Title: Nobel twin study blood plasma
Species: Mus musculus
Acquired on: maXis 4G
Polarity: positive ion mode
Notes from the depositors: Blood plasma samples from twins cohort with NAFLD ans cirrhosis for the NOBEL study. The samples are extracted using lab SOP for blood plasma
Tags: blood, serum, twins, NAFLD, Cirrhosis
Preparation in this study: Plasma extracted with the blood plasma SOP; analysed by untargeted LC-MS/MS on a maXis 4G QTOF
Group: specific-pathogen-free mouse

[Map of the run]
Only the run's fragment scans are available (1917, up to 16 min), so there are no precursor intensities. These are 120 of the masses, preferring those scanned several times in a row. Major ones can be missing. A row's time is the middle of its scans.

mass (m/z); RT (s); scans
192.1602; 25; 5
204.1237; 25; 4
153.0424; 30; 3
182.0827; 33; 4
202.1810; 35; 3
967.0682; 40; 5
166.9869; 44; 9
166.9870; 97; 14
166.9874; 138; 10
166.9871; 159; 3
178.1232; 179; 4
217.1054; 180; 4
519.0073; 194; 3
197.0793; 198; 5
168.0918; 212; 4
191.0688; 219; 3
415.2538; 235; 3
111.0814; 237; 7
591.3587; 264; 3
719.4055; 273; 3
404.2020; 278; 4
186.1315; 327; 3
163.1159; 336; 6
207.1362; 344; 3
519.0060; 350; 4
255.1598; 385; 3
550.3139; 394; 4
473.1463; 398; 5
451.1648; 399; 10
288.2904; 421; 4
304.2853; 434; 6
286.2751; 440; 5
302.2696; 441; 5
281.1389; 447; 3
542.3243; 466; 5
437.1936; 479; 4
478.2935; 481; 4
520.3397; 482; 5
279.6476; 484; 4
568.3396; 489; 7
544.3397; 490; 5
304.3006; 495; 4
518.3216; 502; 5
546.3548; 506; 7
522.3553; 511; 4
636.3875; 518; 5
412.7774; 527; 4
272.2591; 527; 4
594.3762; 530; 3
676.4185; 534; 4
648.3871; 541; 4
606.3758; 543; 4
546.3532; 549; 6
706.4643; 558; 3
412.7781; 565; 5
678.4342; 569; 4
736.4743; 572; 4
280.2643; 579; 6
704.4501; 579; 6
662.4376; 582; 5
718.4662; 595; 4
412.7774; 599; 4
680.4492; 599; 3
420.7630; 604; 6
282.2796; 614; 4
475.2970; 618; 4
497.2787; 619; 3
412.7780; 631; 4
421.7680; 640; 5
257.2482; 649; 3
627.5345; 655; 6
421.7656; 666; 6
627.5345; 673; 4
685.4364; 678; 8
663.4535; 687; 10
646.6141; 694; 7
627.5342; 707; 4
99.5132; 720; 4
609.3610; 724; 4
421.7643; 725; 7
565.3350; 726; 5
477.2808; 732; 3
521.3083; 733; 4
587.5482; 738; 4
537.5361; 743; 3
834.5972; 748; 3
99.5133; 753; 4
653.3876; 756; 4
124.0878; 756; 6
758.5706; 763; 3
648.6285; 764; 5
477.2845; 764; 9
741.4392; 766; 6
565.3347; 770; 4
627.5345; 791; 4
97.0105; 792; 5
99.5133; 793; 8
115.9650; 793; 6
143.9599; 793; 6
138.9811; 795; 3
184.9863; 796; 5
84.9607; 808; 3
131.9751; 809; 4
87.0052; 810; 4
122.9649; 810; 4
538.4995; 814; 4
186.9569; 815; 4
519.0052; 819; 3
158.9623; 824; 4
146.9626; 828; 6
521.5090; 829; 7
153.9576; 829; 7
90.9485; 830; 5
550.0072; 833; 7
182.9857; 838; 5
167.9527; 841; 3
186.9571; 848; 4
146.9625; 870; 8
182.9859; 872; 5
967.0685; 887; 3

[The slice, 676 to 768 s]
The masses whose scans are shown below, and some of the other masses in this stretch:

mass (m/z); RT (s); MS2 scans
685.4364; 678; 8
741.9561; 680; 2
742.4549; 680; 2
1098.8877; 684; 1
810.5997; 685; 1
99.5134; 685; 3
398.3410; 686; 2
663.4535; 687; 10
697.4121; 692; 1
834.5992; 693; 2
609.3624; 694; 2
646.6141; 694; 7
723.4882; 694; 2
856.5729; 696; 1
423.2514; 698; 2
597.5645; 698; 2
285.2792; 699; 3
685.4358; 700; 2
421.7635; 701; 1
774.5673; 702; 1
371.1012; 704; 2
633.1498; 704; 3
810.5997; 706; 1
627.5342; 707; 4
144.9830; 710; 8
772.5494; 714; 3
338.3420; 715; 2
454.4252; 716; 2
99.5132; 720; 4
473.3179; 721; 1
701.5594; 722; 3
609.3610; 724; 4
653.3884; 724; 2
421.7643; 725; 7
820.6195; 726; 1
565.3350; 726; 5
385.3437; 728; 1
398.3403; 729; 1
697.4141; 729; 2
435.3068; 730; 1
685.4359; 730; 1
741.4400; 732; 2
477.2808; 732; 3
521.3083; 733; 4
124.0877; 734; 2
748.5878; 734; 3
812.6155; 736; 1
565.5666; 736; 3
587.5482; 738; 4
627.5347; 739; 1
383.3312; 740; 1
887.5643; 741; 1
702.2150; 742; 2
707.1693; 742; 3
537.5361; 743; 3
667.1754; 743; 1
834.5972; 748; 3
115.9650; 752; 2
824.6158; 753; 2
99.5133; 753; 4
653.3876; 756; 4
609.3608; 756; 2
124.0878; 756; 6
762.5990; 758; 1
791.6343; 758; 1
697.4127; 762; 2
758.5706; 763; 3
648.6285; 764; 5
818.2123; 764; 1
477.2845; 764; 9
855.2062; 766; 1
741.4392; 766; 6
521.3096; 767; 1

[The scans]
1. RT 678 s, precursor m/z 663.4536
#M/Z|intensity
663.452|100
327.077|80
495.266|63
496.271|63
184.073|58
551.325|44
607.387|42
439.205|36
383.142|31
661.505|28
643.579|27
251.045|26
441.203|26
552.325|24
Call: No annotation.

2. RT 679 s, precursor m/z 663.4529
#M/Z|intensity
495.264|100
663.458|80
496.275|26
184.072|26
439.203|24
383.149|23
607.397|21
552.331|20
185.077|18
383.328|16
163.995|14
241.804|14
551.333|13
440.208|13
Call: Ion formula C42H64O4P+; adduct and structure open.

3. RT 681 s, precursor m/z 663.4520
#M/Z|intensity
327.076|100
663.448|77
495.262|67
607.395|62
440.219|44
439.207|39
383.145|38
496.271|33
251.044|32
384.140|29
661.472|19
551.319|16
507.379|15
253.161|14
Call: Neutral losses: C4H8 to 607.395.

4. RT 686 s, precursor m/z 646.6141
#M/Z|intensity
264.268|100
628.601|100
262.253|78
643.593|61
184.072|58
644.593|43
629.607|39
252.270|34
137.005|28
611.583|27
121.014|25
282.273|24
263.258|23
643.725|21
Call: Unassigned.

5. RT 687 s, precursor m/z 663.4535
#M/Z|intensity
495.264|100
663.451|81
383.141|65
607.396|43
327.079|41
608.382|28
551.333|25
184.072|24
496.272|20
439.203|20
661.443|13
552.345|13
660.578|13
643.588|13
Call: Neutral losses: C4H8 to 607.396.

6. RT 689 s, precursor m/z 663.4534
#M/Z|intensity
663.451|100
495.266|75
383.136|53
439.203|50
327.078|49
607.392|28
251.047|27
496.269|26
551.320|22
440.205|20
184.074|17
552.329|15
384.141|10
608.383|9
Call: Neutral losses: C4H8 to 607.392.

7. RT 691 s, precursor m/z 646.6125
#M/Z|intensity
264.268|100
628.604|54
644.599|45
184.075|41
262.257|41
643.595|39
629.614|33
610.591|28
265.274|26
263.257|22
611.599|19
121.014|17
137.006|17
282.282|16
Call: Neutral losses: H2O to 628.604.

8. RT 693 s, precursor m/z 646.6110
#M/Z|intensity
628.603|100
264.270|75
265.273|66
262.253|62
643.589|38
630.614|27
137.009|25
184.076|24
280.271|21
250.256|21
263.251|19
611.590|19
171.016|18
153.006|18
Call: ceramide; Cer 42:3;O2; C42H79NO3; [M+H]+.
Peak assignments: 250.256: C17H32N+ | 264.270: C18H34N+

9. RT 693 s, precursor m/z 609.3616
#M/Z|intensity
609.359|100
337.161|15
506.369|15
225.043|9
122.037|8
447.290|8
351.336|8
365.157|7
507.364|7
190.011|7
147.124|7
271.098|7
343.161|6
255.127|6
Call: Likely siloxane background ion. This scan alone may not settle the call. (p = 0.93)

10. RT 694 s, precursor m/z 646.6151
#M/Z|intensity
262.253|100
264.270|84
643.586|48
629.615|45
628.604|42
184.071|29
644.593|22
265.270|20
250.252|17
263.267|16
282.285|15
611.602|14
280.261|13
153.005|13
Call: Ion C42H80NO3+, likely [M+H]+ of C42H79NO3; structure open.

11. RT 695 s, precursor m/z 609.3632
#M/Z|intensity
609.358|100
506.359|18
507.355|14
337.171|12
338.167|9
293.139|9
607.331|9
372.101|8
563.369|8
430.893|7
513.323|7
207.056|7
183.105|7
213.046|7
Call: Likely siloxane background ion. This scan alone may not settle the call. (p = 0.88)

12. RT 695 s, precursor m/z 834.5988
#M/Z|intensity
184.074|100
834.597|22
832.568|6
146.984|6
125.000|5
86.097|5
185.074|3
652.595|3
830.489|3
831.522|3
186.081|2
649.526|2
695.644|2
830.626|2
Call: Ion C48H85NO8P+, likely [M+H]+ of C48H84NO8P; structure open. (p = 0.91).
Peak assignments: 86.097: C5H12N+ | 125.000: C2H6O4P+ | 184.074: C5H15NO4P+ | 834.597: precursor

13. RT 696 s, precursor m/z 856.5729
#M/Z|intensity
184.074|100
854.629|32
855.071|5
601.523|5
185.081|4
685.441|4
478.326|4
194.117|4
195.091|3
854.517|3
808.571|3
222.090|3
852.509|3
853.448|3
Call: Tentative composition C48H82NNaO8P+. The selected precursor is its M+2 isotope peak. (p = 0.63)

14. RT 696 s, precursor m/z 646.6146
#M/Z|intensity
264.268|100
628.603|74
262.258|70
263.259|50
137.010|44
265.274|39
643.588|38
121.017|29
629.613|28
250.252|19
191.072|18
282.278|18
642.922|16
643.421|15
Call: Tentative composition C42H80NO3+.

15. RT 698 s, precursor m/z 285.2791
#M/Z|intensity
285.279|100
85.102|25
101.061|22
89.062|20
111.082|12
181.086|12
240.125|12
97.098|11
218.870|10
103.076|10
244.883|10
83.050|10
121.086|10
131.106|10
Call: Ion C18H37O2+, likely [M+H]+ of C18H36O2; structure open.

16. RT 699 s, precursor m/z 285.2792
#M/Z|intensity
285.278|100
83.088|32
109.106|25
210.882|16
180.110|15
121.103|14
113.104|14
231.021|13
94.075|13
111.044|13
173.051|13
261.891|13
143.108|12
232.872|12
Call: By mass alone: 143.108 C8H15O2+.

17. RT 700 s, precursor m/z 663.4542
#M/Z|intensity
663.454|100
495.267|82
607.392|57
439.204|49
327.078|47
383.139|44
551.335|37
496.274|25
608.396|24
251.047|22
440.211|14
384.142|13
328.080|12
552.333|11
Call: [M+H]+ of C42H63O4P; a weak lead is Tris(2,4-di-tert-butylphenyl)phosphate, CC(C)(C)c1ccc(OP(=O)(Oc2ccc(C(C)(C)C)cc2C(C)(C)C)Oc2ccc(C(C)(C)C)cc2C(C)(C)C)c(C(C)(C)C)c1 or something close to it. This scan alone may not settle the call. (p = 0.69).
Candidates for C42H63O4P [M+H]+, with the chance of each: Tris(2,4-di-tert-butylphenyl)phosphate, CC(C)(C)c1ccc(OP(=O)(Oc2ccc(C(C)(C)C)cc2C(C)(C)C)Oc2ccc(C(C)(C)C)cc2C(C)(C)C)c(C(C)(C)C)c1 (40%) | tris(2,6-ditert-butylphenyl) phosphate, CC(C)(C)c1cccc(C(C)(C)C)c1OP(=O)(Oc1c(C(C)(C)C)cccc1C(C)(C)C)Oc1c(C(C)(C)C)cccc1C(C)(C)C (3%) | none of these (57%)
Peak assignments: 251.047: C12H12O4P+ | 439.204: C26H32O4P+ | 495.267: C30H40O4P+ (loss of C12H24) | 496.274: C30H41O4P+• | 607.392: C38H56O4P+ (loss of C4H8) | 663.454: precursor

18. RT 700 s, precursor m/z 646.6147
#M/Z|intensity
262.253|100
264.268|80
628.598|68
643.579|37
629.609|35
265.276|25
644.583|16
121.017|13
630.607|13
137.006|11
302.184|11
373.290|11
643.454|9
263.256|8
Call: Ion C42H80NO3+, likely [M+H]+ of C42H79NO3; structure open.

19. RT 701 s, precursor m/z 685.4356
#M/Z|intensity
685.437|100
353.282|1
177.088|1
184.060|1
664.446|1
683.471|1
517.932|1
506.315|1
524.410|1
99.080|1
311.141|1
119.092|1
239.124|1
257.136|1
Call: Ion formula C42H63NaO4P+; adduct and structure open. This ion alone may not settle the call.

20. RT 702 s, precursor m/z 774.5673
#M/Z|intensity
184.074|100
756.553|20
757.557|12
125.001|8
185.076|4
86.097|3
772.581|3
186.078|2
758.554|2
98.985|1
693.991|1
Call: Ion C42H81NO9P+, likely [M+H]+ of C42H80NO9P; structure open. (p = 0.97).
Peak assignments: 125.001: C2H6O4P+ | 184.074: C5H15NO4P+

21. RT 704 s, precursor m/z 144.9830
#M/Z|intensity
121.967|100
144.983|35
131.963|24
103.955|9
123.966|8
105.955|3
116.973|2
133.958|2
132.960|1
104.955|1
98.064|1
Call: Likely inorganic or metal-containing ion. (p = 0.80)

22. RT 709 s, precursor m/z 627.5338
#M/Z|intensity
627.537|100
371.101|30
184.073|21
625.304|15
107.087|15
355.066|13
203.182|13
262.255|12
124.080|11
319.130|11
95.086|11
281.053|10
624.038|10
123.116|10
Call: By mass alone: 107.087 C8H11+, 95.086 C7H11+.

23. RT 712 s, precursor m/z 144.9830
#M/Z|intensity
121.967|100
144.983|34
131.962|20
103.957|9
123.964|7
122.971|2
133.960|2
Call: Likely inorganic or metal-containing ion. This scan alone may not settle the call. (p = 0.71)

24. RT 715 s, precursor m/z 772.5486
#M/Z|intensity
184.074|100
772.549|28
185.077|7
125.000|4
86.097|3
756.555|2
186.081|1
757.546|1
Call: Probably PC 34:3;O, C42H78NO9P, as [M+H]+. (p = 0.86).
Peak assignments: 125.000: C2H6O4P+ | 184.074: C5H15NO4P+ | 772.549: precursor

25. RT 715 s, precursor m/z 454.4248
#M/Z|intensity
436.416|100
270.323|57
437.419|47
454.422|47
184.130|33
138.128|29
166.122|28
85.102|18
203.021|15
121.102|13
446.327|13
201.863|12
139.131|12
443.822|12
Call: Ion formula C28H56NO3+; adduct and structure open.

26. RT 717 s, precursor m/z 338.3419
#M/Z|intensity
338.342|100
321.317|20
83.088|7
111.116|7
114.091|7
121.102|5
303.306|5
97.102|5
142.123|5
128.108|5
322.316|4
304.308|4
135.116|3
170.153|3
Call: Ion formula C22H44NO+; adduct and structure open. This scan alone may not settle the call.

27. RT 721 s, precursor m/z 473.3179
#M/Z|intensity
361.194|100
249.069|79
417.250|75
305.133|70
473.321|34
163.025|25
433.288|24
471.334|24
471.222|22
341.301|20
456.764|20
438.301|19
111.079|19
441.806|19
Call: Tentative composition C29H46O3P+. Much of the strong signal is not assigned to this ion.

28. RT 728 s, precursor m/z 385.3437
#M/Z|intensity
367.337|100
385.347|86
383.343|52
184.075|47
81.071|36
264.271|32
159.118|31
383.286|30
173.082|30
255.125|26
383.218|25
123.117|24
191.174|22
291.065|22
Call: By mass alone: 159.118 C12H15+, 123.117 C9H15+.

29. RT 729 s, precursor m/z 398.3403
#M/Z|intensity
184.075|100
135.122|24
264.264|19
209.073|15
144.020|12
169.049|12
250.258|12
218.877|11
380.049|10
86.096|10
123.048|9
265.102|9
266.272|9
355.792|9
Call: By mass alone: 86.096 C5H12N+.

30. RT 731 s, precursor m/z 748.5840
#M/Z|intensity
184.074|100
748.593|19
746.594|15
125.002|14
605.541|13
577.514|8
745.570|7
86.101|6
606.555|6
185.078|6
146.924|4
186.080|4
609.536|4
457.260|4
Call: Fragments are those of a phosphatidylcholine. Mass fits PC 33:0, C41H82NO8P, as [M+H]+.
Peak assignments: 184.074: C5H15NO4P+ | 748.593: precursor

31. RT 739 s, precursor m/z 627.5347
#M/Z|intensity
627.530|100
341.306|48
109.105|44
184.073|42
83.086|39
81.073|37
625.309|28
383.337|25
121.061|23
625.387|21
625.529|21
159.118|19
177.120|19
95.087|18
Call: By mass alone: 159.118 C12H15+, 95.087 C7H11+, 83.086 C6H11+.

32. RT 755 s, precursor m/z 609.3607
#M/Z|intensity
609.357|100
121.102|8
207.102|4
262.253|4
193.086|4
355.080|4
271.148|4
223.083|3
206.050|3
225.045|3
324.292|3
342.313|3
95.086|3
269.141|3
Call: By mass alone: 121.102 C9H13+, 95.086 C7H11+.

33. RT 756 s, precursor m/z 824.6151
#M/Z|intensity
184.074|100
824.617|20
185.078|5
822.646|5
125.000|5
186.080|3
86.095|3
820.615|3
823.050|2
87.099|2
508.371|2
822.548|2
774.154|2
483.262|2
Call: Ion formula C47H87NO8P+; adduct and structure open. This scan alone may not settle the call. (p = 0.97).
Peak assignments: 125.000: C2H6O4P+ | 184.074: C5H15NO4P+ | 824.617: precursor

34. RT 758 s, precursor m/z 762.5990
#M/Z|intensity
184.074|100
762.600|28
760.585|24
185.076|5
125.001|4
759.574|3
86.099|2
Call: Lipid: PC 34:0 (C42H84NO8P, [M+H]+).
Peak assignments: 184.074: C5H15NO4P+ | 762.600: precursor

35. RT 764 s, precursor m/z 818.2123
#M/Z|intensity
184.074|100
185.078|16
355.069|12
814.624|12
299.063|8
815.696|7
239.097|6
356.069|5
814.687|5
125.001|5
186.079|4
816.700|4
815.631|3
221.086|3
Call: Likely siloxane background ion. (p = 0.95)

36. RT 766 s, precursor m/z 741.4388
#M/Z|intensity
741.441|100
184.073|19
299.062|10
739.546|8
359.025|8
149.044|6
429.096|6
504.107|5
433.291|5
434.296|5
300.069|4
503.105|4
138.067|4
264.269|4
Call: By mass alone: 138.067 C6H8N3O+.

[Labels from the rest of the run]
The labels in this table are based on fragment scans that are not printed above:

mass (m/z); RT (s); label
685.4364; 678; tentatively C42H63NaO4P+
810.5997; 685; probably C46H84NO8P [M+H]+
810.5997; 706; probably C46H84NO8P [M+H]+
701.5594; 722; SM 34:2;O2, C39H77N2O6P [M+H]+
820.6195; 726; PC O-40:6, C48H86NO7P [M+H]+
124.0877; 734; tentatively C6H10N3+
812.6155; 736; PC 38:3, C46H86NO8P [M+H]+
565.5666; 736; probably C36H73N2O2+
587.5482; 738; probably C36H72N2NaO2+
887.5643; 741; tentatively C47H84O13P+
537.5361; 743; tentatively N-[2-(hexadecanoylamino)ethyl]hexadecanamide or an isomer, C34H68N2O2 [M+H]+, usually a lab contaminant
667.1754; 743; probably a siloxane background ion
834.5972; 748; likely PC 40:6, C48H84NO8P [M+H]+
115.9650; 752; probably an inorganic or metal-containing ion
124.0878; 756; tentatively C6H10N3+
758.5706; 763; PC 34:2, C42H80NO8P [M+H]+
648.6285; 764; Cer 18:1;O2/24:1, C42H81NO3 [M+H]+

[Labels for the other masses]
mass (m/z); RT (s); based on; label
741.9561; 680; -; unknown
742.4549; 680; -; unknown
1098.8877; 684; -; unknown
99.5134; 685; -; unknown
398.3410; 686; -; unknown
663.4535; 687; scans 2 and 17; tentatively Tris(2,4-di-tert-butylphenyl)phosphate or an isomer, C42H63O4P [M+H]+, usually a lab contaminant
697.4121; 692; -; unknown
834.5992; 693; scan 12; probably C48H84NO8P [M+H]+
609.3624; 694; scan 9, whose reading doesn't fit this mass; likely a PEG-type polymer or detergent, one of a series with steps of C2H4O
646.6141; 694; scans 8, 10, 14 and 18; Cer 42:3;O2, C42H79NO3 [M+H]+
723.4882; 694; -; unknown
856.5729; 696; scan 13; perhaps an isotope peak of C48H82NNaO8P+
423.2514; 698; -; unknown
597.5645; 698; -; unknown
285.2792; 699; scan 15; probably C18H36O2 [M+H]+
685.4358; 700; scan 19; probably C42H63NaO4P+
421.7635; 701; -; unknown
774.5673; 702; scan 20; probably C42H80NO9P [M+H]+
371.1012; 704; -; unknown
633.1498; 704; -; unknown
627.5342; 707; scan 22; unknown
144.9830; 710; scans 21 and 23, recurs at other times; probably an inorganic or metal-containing ion (perhaps background, or a peak's tail)
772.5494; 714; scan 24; likely PC 34:3;O, C42H78NO9P [M+H]+
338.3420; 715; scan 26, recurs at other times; probably C22H44NO+ (perhaps background, or a peak's tail)
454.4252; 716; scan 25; probably C28H56NO3+
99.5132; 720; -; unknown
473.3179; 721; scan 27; tentatively C29H46O3P+ (the spectrum may be mixed)
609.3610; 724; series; likely a PEG-type polymer or detergent, one of a series with steps of C2H4O
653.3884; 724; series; likely a PEG-type polymer or detergent, one of a series with steps of C2H4O
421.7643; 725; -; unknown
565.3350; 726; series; likely a PEG-type polymer or detergent, one of a series with steps of C2H4O
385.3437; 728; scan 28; unknown
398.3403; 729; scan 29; unknown
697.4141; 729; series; likely a PEG-type polymer or detergent, one of a series with steps of C2H4O
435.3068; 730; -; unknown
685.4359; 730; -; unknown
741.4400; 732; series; likely a PEG-type polymer or detergent, one of a series with steps of C2H4O
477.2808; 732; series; likely a PEG-type polymer or detergent, one of a series with steps of C2H4O
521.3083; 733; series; likely a PEG-type polymer or detergent, one of a series with steps of C2H4O
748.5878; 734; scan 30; PC 33:0, C41H82NO8P [M+H]+
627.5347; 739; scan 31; unknown
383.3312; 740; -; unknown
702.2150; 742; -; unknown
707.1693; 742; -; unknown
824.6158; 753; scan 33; probably C47H87NO8P+
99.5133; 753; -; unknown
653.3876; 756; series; likely a PEG-type polymer or detergent, one of a series with steps of C2H4O
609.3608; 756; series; likely a PEG-type polymer or detergent, one of a series with steps of C2H4O
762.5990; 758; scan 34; PC 34:0, C42H84NO8P [M+H]+
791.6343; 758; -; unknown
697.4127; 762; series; likely a PEG-type polymer or detergent, one of a series with steps of C2H4O
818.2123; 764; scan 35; probably a siloxane background ion
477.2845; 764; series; likely a PEG-type polymer or detergent, one of a series with steps of C2H4O
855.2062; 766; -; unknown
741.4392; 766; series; likely a PEG-type polymer or detergent, one of a series with steps of C2H4O
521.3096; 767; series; likely a PEG-type polymer or detergent, one of a series with steps of C2H4O